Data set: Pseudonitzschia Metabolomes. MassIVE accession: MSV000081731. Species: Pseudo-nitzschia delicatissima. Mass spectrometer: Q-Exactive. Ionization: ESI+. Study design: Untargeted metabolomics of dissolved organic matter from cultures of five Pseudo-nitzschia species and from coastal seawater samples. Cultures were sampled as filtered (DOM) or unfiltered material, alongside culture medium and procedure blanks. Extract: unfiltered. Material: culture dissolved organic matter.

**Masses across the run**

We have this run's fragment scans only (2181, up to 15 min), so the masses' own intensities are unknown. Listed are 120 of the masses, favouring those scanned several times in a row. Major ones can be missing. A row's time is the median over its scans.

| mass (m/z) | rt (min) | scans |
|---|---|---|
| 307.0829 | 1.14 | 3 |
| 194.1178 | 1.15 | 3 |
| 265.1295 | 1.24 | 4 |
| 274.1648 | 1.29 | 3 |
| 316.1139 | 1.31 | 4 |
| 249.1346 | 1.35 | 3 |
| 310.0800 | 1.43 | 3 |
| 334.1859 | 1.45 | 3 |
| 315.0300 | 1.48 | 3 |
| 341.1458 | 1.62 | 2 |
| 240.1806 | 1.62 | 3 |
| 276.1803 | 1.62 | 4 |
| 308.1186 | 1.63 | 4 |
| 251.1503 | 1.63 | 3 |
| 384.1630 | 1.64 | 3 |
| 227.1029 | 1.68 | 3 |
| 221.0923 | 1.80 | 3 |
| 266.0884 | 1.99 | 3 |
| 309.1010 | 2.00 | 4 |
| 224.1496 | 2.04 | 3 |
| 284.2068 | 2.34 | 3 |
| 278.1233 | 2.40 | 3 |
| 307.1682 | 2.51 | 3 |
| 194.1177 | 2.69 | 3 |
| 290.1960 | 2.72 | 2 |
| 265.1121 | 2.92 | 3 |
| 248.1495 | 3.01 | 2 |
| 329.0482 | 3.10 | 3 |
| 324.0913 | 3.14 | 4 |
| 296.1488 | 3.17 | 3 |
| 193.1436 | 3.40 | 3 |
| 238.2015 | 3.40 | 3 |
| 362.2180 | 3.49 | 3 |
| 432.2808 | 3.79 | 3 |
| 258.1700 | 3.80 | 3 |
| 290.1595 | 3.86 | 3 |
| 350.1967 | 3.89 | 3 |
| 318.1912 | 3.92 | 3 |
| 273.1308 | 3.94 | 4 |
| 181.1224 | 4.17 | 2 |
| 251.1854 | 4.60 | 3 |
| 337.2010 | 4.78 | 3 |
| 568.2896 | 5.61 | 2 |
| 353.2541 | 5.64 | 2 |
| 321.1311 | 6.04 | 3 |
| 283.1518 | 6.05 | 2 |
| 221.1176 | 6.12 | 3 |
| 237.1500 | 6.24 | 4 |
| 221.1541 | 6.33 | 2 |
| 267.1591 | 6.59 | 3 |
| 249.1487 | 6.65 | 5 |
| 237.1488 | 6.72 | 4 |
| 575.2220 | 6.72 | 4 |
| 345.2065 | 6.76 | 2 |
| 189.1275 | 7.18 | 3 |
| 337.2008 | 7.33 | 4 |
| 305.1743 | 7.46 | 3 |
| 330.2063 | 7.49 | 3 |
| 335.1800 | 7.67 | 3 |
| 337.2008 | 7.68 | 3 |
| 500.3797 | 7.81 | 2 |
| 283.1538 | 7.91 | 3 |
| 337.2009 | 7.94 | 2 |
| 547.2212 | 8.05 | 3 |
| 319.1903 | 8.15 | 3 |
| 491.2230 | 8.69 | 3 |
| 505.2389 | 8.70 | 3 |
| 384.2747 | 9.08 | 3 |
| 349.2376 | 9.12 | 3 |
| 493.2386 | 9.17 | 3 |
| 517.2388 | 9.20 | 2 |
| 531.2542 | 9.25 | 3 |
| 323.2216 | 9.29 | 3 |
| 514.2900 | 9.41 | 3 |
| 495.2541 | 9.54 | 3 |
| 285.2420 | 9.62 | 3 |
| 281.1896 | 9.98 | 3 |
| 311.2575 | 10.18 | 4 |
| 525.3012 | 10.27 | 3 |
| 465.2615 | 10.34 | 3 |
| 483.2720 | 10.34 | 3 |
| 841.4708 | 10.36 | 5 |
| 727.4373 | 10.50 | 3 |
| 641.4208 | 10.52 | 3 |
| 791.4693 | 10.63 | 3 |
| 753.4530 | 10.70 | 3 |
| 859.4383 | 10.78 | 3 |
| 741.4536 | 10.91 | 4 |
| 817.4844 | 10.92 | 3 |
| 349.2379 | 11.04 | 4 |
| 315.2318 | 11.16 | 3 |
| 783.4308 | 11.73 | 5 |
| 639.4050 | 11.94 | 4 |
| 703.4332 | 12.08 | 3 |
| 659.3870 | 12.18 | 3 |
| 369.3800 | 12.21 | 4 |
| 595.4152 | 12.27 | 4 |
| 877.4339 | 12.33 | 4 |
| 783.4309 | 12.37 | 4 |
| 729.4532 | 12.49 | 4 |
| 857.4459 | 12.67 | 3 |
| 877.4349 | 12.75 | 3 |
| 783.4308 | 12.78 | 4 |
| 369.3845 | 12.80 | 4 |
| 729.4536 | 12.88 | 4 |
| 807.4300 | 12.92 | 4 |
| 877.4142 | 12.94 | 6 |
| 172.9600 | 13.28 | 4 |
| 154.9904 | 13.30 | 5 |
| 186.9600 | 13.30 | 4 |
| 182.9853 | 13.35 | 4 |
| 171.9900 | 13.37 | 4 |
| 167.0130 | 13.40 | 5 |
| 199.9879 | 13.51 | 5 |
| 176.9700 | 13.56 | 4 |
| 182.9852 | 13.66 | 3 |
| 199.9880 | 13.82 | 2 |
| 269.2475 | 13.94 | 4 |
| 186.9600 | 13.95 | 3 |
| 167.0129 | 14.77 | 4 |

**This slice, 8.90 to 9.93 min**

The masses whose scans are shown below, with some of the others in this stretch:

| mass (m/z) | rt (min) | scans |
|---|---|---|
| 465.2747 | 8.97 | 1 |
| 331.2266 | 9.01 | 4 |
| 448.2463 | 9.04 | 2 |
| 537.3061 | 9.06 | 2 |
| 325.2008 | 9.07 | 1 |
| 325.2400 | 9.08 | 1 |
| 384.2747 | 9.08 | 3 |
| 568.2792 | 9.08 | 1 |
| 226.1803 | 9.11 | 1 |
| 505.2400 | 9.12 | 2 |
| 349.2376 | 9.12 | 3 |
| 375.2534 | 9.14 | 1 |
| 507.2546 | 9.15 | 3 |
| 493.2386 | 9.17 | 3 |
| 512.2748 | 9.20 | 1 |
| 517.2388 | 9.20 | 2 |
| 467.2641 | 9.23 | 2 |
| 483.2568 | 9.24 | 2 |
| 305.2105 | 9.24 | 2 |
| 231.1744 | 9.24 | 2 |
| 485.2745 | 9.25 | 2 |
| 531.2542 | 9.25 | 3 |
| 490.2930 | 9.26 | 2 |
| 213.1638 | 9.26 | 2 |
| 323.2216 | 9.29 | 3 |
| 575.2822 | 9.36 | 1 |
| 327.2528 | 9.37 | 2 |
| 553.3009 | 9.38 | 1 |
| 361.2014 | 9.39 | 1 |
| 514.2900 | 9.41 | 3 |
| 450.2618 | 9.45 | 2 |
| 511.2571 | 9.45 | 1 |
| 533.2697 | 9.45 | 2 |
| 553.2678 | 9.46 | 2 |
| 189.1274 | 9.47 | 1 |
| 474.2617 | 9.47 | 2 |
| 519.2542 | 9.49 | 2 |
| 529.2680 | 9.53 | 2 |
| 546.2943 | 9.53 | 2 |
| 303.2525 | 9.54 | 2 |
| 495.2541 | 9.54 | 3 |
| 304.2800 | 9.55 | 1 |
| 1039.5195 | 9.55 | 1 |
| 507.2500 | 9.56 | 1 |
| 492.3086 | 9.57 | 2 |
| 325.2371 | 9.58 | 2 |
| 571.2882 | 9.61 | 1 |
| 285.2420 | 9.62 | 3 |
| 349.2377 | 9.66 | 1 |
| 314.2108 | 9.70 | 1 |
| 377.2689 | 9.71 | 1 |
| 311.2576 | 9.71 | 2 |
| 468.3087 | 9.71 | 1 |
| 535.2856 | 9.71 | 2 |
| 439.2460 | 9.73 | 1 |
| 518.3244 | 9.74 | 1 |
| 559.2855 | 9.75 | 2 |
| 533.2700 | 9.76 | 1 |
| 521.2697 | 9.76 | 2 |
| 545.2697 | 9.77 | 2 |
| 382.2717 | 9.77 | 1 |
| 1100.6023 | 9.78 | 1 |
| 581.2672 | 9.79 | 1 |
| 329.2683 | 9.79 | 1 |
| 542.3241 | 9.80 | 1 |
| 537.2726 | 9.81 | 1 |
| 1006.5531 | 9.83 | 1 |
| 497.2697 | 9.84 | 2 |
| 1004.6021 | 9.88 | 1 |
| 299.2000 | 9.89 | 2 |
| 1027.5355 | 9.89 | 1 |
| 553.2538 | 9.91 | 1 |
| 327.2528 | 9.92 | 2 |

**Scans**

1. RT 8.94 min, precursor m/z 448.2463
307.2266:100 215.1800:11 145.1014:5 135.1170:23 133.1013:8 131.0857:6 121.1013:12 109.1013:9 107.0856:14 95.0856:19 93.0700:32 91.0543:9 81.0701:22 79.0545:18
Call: Fragments are those of a lysophosphatidylethanolamine. Mass fits LPE 16:3, C21H38NO7P, as [M+H]+.
Fragment ions: 307.2266: C19H31O3+ | 215.1800: C16H23+ | 145.1014: C11H13+ | 135.1170: C10H15+ | 133.1013: C10H13+ | 131.0857: C10H11+ | 121.1013: C9H13+ | 109.1013: C8H13+ | 107.0856: C8H11+ | 95.0856: C7H11+ | 93.0700: C7H9+ | 91.0543: C7H7+ | 81.0701: C6H9+ | 79.0545: C6H7+

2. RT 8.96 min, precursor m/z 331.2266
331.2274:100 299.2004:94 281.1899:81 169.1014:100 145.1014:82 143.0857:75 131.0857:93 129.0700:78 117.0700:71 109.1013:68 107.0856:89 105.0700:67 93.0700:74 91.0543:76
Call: Level 3: related to the [M+H-H2O]+ ion of prostaglandin J2, CCCCCC(O)C=CC1=C(C=CCCCCC(=O)O)CCC1=O, with +CH2 (+14.0157 Da). (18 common, 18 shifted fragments) Ion formula C21H31O3+. The link is tentative.
Fragment ions: 331.2274: C21H31O3+ (precursor) | 299.2004: C20H27O2+ | 281.1899: C20H25O+ | 169.1014: C13H13+ | 145.1014: C11H13+ | 143.0857: C11H11+ | 131.0857: C10H11+ | 129.0700: C10H9+ | 117.0700: C9H9+ | 109.1013: C8H13+ | 107.0856: C8H11+ | 105.0700: C8H9+ | 93.0700: C7H9+ | 91.0543: C7H7+

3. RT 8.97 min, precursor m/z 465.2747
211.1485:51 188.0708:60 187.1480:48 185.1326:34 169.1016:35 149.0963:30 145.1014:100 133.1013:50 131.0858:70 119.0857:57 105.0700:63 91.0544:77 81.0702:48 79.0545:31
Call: Ion formula probably C28H37N2O4+.
Fragment ions: 211.1485: C16H19+ | 188.0708: C11H10NO2+ | 187.1480: C14H19+ | 185.1326: C14H17+ | 169.1016: C13H13+ | 149.0963: C10H13O+ | 145.1014: C11H13+ | 133.1013: C10H13+ | 131.0858: C10H11+ | 119.0857: C9H11+ | 105.0700: C8H9+ | 91.0544: C7H7+ | 81.0702: C6H9+ | 79.0545: C6H7+

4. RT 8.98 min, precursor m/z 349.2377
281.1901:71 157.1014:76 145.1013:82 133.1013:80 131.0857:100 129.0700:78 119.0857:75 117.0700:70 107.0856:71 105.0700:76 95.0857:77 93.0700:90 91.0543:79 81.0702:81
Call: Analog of Hydrocortisone (CC12CCC(=O)C=C1CCC1C2C(O)CC2(C)C1CCC2(O)C(=O)CO); mass difference -13.9793, +H2 -O. 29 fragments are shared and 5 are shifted. That gives C21H32O4 ([M+H]+). The scaffold is a hypothesis.
Fragment ions: 157.1014: C12H13+ | 145.1013: C11H13+ | 133.1013: C10H13+ | 131.0857: C10H11+ | 129.0700: C10H9+ | 119.0857: C9H11+ | 117.0700: C9H9+ | 107.0856: C8H11+ | 105.0700: C8H9+ | 95.0857: C7H11+ | 93.0700: C7H9+ | 91.0543: C7H7+ | 81.0702: C6H9+

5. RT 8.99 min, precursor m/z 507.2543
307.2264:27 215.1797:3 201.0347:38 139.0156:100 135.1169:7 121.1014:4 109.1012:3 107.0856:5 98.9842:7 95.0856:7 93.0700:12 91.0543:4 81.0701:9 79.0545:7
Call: Small ions: 135.1169 C10H15+, 95.0856 C7H11+, 93.0700 C7H9+, 81.0701 C6H9+, 79.0545 C6H7+. Formula: undetermined. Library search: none.

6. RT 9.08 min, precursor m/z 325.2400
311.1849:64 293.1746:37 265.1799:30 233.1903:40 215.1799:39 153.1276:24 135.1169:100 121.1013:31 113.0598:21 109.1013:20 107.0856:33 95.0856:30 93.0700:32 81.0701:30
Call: Small ions: 135.1169 C10H15+, 121.1013 C9H13+, 113.0598 C6H9O2+, 109.1013 C8H13+, 107.0856 C8H11+, 95.0856 C7H11+, 93.0700 C7H9+, 81.0701 C6H9+. Formula: undetermined. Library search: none.

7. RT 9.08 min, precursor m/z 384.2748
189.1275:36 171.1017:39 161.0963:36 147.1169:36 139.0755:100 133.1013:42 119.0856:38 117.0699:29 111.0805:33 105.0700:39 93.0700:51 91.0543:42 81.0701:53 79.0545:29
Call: Composition C21H38NO5+; not identified further.
Fragment ions: 189.1275: C13H17O+ | 171.1017: C9H15O3+ | 161.0963: C11H13O+ | 147.1169: C11H15+ | 139.0755: C8H11O2+ | 133.1013: C10H13+ | 119.0856: C9H11+ | 117.0699: C9H9+ | 111.0805: C7H11O+ | 105.0700: C8H9+ | 93.0700: C7H9+ | 91.0543: C7H7+ | 81.0701: C6H9+ | 79.0545: C6H7+

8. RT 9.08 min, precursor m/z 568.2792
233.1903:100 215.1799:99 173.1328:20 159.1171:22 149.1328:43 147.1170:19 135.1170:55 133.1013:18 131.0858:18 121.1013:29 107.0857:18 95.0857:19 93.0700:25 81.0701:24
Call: Tentatively the lipid SQMG 16:3 (C25H42O11S, [M+NH4]+).
Fragment ions: 233.1903: C16H25O+ | 215.1799: C16H23+ | 173.1328: C13H17+ | 159.1171: C12H15+ | 149.1328: C11H17+ | 147.1170: C11H15+ | 135.1170: C10H15+ | 133.1013: C10H13+ | 131.0858: C10H11+ | 121.1013: C9H13+ | 107.0857: C8H11+ | 95.0857: C7H11+ | 93.0700: C7H9+ | 81.0701: C6H9+

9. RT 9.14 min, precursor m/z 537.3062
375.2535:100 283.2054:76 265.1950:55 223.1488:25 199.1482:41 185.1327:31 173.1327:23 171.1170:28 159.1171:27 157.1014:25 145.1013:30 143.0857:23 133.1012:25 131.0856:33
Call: Composition C29H45O9+; not identified further.
Fragment ions: 375.2535: C23H35O4+ | 283.2054: C20H27O+ | 265.1950: C20H25+ | 223.1488: C17H19+ | 199.1482: C15H19+ | 185.1327: C14H17+ | 173.1327: C13H17+ | 171.1170: C13H15+ | 159.1171: C12H15+ | 157.1014: C12H13+ | 145.1013: C11H13+ | 143.0857: C11H11+ | 133.1012: C10H13+ | 131.0856: C10H11+

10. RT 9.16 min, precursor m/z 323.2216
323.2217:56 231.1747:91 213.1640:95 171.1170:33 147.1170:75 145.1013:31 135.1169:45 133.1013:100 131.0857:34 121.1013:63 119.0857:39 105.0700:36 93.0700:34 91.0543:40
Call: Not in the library, but it fragments like Dihydrotestosterone (CC12CCC3C(CCC4CC(=O)CCC43C)C1CCC2O) offset by +31.9898 = +O2. (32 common, 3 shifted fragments) Ion C19H31O4+, neutral C19H30O4. The scaffold is a hypothesis.
Fragment ions: 323.2217: C19H31O4+ (precursor) | 213.1640: C16H21+ | 171.1170: C13H15+ | 147.1170: C11H15+ | 145.1013: C11H13+ | 135.1169: C10H15+ | 133.1013: C10H13+ | 131.0857: C10H11+ | 121.1013: C9H13+ | 119.0857: C9H11+ | 105.0700: C8H9+ | 93.0700: C7H9+ | 91.0543: C7H7+

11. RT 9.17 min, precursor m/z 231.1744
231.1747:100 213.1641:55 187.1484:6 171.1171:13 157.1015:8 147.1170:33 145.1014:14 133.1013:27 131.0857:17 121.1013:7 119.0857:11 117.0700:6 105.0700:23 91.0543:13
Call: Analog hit: 5-hydroxyculmorin | CC1(C)C(O)CCC2(C)C3C(O)CC2(C)C(O)C31 | [M+H-2H2O]+ | delta +12.0000 | +C. 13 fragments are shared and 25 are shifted. That gives C16H23O+. The formula is firmer than the structure.
Fragment ions: 231.1747: C16H23O+ (precursor) | 213.1641: C16H21+ | 187.1484: C14H19+ | 171.1171: C13H15+ | 157.1015: C12H13+ | 147.1170: C11H15+ | 145.1014: C11H13+ | 133.1013: C10H13+ | 131.0857: C10H11+ | 121.1013: C9H13+ | 119.0857: C9H11+ | 117.0700: C9H9+ | 105.0700: C8H9+ | 91.0543: C7H7+

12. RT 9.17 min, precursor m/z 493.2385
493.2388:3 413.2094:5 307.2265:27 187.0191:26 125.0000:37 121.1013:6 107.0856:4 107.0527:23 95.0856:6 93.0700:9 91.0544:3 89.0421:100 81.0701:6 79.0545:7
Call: Small ions: 121.1013 C9H13+, 95.0856 C7H11+, 93.0700 C7H9+, 81.0701 C6H9+, 79.0545 C6H7+. Formula: undetermined. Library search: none.

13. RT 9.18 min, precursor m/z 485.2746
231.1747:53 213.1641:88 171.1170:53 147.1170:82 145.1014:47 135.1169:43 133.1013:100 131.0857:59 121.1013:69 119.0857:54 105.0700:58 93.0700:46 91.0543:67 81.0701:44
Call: Composition C25H41O9+; not identified further.
Fragment ions: 231.1747: C16H23O+ | 213.1641: C16H21+ | 171.1170: C13H15+ | 147.1170: C11H15+ | 145.1014: C11H13+ | 135.1169: C10H15+ | 133.1013: C10H13+ | 131.0857: C10H11+ | 121.1013: C9H13+ | 119.0857: C9H11+ | 105.0700: C8H9+ | 93.0700: C7H9+ | 91.0543: C7H7+ | 81.0701: C6H9+

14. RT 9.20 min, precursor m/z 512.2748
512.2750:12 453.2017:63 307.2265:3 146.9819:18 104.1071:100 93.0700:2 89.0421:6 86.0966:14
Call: Tentatively the lipid LPC 16:3 (C24H44NO7P, [M+Na]+).
Fragment ions: 512.2750: C24H44NNaO7P+ (precursor) | 453.2017: C21H35NaO7P+ | 146.9819: C2H5NaO4P+ | 104.1071: C5H14NO+ | 86.0966: C5H12N+

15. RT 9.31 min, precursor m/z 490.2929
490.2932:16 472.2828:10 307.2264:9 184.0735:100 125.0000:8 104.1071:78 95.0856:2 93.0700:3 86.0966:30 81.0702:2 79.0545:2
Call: Comes out with scan 14, and together they fit one molecule, C24H44NO7P, as [M+Na]+ there and [M+H]+ here. [M+H]+ of LPC 16:3, C24H44NO7P (rule-based lipid annotation).
Fragment ions: 490.2932: C24H45NO7P+ (precursor) | 472.2828: C24H43NO6P+ | 307.2264: C19H31O3+ | 184.0735: C5H15NO4P+ | 125.0000: C2H6O4P+ | 104.1071: C5H14NO+ | 86.0966: C5H12N+

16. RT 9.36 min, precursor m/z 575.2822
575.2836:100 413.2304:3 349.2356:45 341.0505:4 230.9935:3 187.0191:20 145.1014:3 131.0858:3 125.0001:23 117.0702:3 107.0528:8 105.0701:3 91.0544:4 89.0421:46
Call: Small ions: 145.1014 C11H13+, 131.0858 C10H11+, 117.0702 C9H9+, 105.0701 C8H9+, 91.0544 C7H7+. Formula: undetermined. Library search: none.

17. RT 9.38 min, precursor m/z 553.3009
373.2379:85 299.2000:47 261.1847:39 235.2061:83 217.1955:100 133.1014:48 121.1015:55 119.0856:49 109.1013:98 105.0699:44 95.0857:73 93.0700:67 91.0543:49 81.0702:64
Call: Mass differences fit C6H12O6 to 373.2379. Candidate ion formulas, none certain: C29H45O10+ 0.88. Under C29H45O10+: assigned ions: 373.2379 C23H33O4+, 299.2000 C20H27O2+, 261.1847 C17H25O2+, 235.2061 C16H27O+, 217.1955 C16H25+, 133.1014 C10H13+, 121.1015 C9H13+, 119.0856 C9H11+, 109.1013 C8H13+, 105.0699 C8H9+, 95.0857 C7H11+, 93.0700 C7H9+, 91.0543 C7H7+, 81.0702 C6H9+. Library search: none.

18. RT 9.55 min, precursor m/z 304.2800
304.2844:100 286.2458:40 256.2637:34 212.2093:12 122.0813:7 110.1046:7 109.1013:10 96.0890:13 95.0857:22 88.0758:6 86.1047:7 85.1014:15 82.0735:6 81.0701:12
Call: Small ions: 95.0857 C7H11+, 88.0758 C4H10NO+, 85.1014 C6H13+, 81.0701 C6H9+. Formula: undetermined. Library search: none.

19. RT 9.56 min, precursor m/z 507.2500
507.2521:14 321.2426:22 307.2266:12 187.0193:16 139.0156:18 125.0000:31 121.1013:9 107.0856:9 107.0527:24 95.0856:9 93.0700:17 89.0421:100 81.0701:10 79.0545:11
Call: Small ions: 121.1013 C9H13+, 107.0856 C8H11+, 95.0856 C7H11+, 93.0700 C7H9+, 81.0701 C6H9+, 79.0545 C6H7+. Formula: undetermined. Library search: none.

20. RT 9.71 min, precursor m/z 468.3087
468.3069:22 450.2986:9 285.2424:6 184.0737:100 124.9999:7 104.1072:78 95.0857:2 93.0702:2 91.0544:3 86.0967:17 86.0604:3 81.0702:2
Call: Lipid: LPC 14:0 (C22H46NO7P, [M+H]+).
Fragment ions: 468.3069: C22H47NO7P+ (precursor) | 450.2986: C22H45NO6P+ | 285.2424: C17H33O3+ | 184.0737: C5H15NO4P+ | 124.9999: C2H6O4P+ | 104.1072: C5H14NO+ | 86.0967: C5H12N+

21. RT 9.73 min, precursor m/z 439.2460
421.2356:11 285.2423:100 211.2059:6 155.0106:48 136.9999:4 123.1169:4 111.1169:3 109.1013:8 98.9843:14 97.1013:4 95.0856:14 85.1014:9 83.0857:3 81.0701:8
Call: Composition C20H40O8P+; not identified further.
Fragment ions: 421.2356: C20H38O7P+ | 285.2423: C17H33O3+ | 211.2059: C14H27O+ | 155.0106: C3H8O5P+ | 136.9999: C3H6O4P+ | 123.1169: C9H15+ | 109.1013: C8H13+ | 98.9843: H4O4P+ | 95.0856: C7H11+ | 85.1014: C6H13+ | 81.0701: C6H9+

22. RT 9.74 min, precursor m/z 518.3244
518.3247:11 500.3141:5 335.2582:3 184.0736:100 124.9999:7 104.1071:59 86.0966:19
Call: [M+H]+ of LPC 18:3, C26H48NO7P (rule-based lipid annotation).
Fragment ions: 518.3247: C26H49NO7P+ (precursor) | 500.3141: C26H47NO6P+ | 184.0736: C5H15NO4P+ | 124.9999: C2H6O4P+ | 104.1071: C5H14NO+ | 86.0966: C5H12N+

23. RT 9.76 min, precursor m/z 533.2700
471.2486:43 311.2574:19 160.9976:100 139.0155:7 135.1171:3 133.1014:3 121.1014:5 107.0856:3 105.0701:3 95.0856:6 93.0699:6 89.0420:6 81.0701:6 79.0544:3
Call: Small ions: 95.0856 C7H11+, 93.0699 C7H9+, 81.0701 C6H9+. Formula: undetermined. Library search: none.

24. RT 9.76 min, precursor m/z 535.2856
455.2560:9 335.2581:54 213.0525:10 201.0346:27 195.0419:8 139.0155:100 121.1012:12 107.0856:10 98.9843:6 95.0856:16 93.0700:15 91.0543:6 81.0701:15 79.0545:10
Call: Small ions: 121.1012 C9H13+, 107.0856 C8H11+, 95.0856 C7H11+, 93.0700 C7H9+, 91.0543 C7H7+, 81.0701 C6H9+, 79.0545 C6H7+. Candidate ion formulas, none certain: C26H48O7PS+ 0.10. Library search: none.

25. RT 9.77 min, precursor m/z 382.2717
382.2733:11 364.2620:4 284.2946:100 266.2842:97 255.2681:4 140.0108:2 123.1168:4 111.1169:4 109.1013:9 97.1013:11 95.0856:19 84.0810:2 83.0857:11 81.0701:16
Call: [M+H]+ of C18H40NO5P. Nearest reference: SPBP 18:0;O2; the fit is partial. Only the carbons, unsaturation and extra oxygens of the chain are known.
Fragment ions: 382.2733: C18H41NO5P+ (precursor) | 364.2620: C18H39NO4P+ | 284.2946: C18H38NO+ | 255.2681: C17H35O+ | 95.0856: C7H11+ | 81.0701: C6H9+

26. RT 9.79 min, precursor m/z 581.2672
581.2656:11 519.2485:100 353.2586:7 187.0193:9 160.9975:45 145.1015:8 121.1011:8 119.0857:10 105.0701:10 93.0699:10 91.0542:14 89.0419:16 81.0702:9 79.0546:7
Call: Ion formula probably C28H47NaO7PS+. Another ion of the same compound would help confirm this.
Fragment ions: 581.2656: C28H47NaO7PS+ (precursor) | 519.2485: C26H41NaO7P+ | 160.9975: C3H7NaO4P+ | 145.1015: C11H13+ | 121.1011: C9H13+ | 119.0857: C9H11+ | 105.0701: C8H9+ | 93.0699: C7H9+ | 91.0542: C7H7+ | 89.0419: C4H9S+ | 81.0702: C6H9+ | 79.0546: C6H7+

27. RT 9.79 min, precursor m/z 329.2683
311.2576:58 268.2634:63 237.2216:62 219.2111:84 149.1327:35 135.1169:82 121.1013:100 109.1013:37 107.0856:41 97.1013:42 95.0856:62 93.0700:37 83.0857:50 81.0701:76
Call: Composition C19H37O4+; not identified further. Likely class: Glycerolipids.
Fragment ions: 311.2576: C19H35O3+ | 237.2216: C16H29O+ | 219.2111: C16H27+ | 149.1327: C11H17+ | 135.1169: C10H15+ | 121.1013: C9H13+ | 109.1013: C8H13+ | 107.0856: C8H11+ | 97.1013: C7H13+ | 95.0856: C7H11+ | 93.0700: C7H9+ | 83.0857: C6H11+ | 81.0701: C6H9+

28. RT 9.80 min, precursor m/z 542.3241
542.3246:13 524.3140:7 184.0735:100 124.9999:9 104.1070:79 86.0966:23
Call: Lipid: LPC 20:5 (C28H48NO7P, [M+H]+).
Fragment ions: 542.3246: C28H49NO7P+ (precursor) | 524.3140: C28H47NO6P+ | 184.0735: C5H15NO4P+ | 124.9999: C2H6O4P+ | 104.1070: C5H14NO+ | 86.0966: C5H12N+

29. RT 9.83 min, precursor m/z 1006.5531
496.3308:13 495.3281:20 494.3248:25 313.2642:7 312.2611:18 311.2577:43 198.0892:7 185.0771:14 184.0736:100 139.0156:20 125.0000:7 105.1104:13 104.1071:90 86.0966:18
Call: Small ions: 104.1071 C5H14NO+, 86.0966 C5H12N+. Often a marker: 104.1071 (choline); isomers are possible. Formula: undetermined. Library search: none.

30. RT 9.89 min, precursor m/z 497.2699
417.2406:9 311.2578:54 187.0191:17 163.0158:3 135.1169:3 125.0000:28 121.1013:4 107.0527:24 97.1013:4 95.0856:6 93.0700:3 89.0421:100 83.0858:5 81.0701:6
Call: Small ions: 95.0856 C7H11+, 83.0858 C6H11+, 81.0701 C6H9+. Candidate ion formulas, none certain: C28H42NaO4S+ 0.09. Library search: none.

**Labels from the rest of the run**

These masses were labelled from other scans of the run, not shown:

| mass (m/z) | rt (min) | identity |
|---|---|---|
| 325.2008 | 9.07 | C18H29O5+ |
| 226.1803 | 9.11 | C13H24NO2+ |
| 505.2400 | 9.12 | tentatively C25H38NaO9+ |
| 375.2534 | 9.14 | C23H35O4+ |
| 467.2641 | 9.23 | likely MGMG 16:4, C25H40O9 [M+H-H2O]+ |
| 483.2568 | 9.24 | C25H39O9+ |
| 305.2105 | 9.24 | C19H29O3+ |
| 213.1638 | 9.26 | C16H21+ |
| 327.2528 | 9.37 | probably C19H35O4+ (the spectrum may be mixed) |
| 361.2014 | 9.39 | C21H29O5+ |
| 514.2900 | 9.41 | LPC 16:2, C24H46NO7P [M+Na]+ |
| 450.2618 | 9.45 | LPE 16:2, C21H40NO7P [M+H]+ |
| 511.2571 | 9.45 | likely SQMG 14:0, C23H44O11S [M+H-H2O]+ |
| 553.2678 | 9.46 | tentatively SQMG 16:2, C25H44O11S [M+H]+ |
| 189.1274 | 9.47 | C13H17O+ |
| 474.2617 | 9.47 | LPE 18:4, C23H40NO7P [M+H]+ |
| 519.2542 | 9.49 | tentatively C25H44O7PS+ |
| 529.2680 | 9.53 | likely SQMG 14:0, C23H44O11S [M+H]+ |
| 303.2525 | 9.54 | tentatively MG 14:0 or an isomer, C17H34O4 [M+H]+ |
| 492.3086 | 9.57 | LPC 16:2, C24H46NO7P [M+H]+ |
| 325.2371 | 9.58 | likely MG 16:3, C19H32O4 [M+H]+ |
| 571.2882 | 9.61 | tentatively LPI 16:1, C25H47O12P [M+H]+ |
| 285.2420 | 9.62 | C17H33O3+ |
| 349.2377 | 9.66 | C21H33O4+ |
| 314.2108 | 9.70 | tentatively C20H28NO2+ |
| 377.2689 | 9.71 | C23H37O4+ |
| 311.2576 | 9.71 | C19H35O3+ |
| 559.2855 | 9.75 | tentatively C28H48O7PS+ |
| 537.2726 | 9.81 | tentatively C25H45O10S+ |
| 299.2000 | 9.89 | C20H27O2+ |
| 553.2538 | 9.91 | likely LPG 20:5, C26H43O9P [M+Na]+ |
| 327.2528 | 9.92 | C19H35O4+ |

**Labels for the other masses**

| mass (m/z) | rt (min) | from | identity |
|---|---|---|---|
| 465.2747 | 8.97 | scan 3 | tentatively C28H37N2O4+ |
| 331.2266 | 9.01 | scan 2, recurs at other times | C21H31O3+ (perhaps background, or a peak's tail) |
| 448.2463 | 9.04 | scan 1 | LPE 16:3, C21H38NO7P [M+H]+ |
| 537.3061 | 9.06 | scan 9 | C29H45O9+ |
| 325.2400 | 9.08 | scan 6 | unassigned |
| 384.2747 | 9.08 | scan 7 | C21H38NO5+ |
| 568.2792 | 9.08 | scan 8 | tentatively SQMG 16:3, C25H42O11S [M+NH4]+ |
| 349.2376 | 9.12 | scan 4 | probably C21H32O4 [M+H]+ |
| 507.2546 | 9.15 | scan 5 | unassigned |
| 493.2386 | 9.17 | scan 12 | unassigned |
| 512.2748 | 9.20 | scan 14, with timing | probably [M+Na]+ of the molecule that gives 490.2930 (LPC 16:3) |
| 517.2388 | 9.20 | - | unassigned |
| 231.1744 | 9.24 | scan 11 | C16H23O+ |
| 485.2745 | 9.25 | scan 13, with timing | probably [M+H]+ of the molecule that gives 467.2641 (likely MGMG 16:4) |
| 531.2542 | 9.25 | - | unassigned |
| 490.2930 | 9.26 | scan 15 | LPC 16:3, C24H44NO7P [M+H]+ |
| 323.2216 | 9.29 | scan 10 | C19H31O4+ |
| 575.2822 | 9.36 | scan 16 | unassigned |
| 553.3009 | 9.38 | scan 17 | unassigned |
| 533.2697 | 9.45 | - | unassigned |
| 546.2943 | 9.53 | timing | probably [M+NH4]+ of the molecule that gives 529.2680 (likely SQMG 14:0) |
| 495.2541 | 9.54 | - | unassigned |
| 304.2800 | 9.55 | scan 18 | unassigned |
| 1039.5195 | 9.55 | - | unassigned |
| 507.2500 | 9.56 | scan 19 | unassigned |
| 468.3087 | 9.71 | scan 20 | LPC 14:0, C22H46NO7P [M+H]+ |
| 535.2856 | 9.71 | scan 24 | unassigned |
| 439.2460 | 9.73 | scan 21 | C20H40O8P+ |
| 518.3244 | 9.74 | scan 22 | LPC 18:3, C26H48NO7P [M+H]+ |
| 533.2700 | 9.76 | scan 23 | unassigned |
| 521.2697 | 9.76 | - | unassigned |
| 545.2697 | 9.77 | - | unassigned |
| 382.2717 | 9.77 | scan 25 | tentatively SPBP 18:0;O2 or an isomer, C18H40NO5P [M+H]+ |
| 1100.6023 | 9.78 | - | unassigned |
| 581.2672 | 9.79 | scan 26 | tentatively C28H47NaO7PS+ |
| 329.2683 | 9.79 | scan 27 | C19H37O4+ |
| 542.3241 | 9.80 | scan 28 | LPC 20:5, C28H48NO7P [M+H]+ |
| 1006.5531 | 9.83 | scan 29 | unassigned |
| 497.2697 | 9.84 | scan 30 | unassigned |
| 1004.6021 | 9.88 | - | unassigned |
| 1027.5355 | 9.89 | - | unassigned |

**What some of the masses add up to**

- At 9.23 min, 2 masses probably come from one molecule, likely MGMG 16:4 (C25H40O9): 467.2641 [M+H-H2O]+ and 485.2745 [M+H]+.
- At 9.26 min, 2 masses probably come from one molecule, LPC 16:3 (C24H44NO7P): 490.2930 [M+H]+ and 512.2748 [M+Na]+.
- At 9.53 min, 2 masses probably come from one molecule, likely SQMG 14:0 (C23H44O11S): 529.2680 [M+H]+ and 546.2943 [M+NH4]+.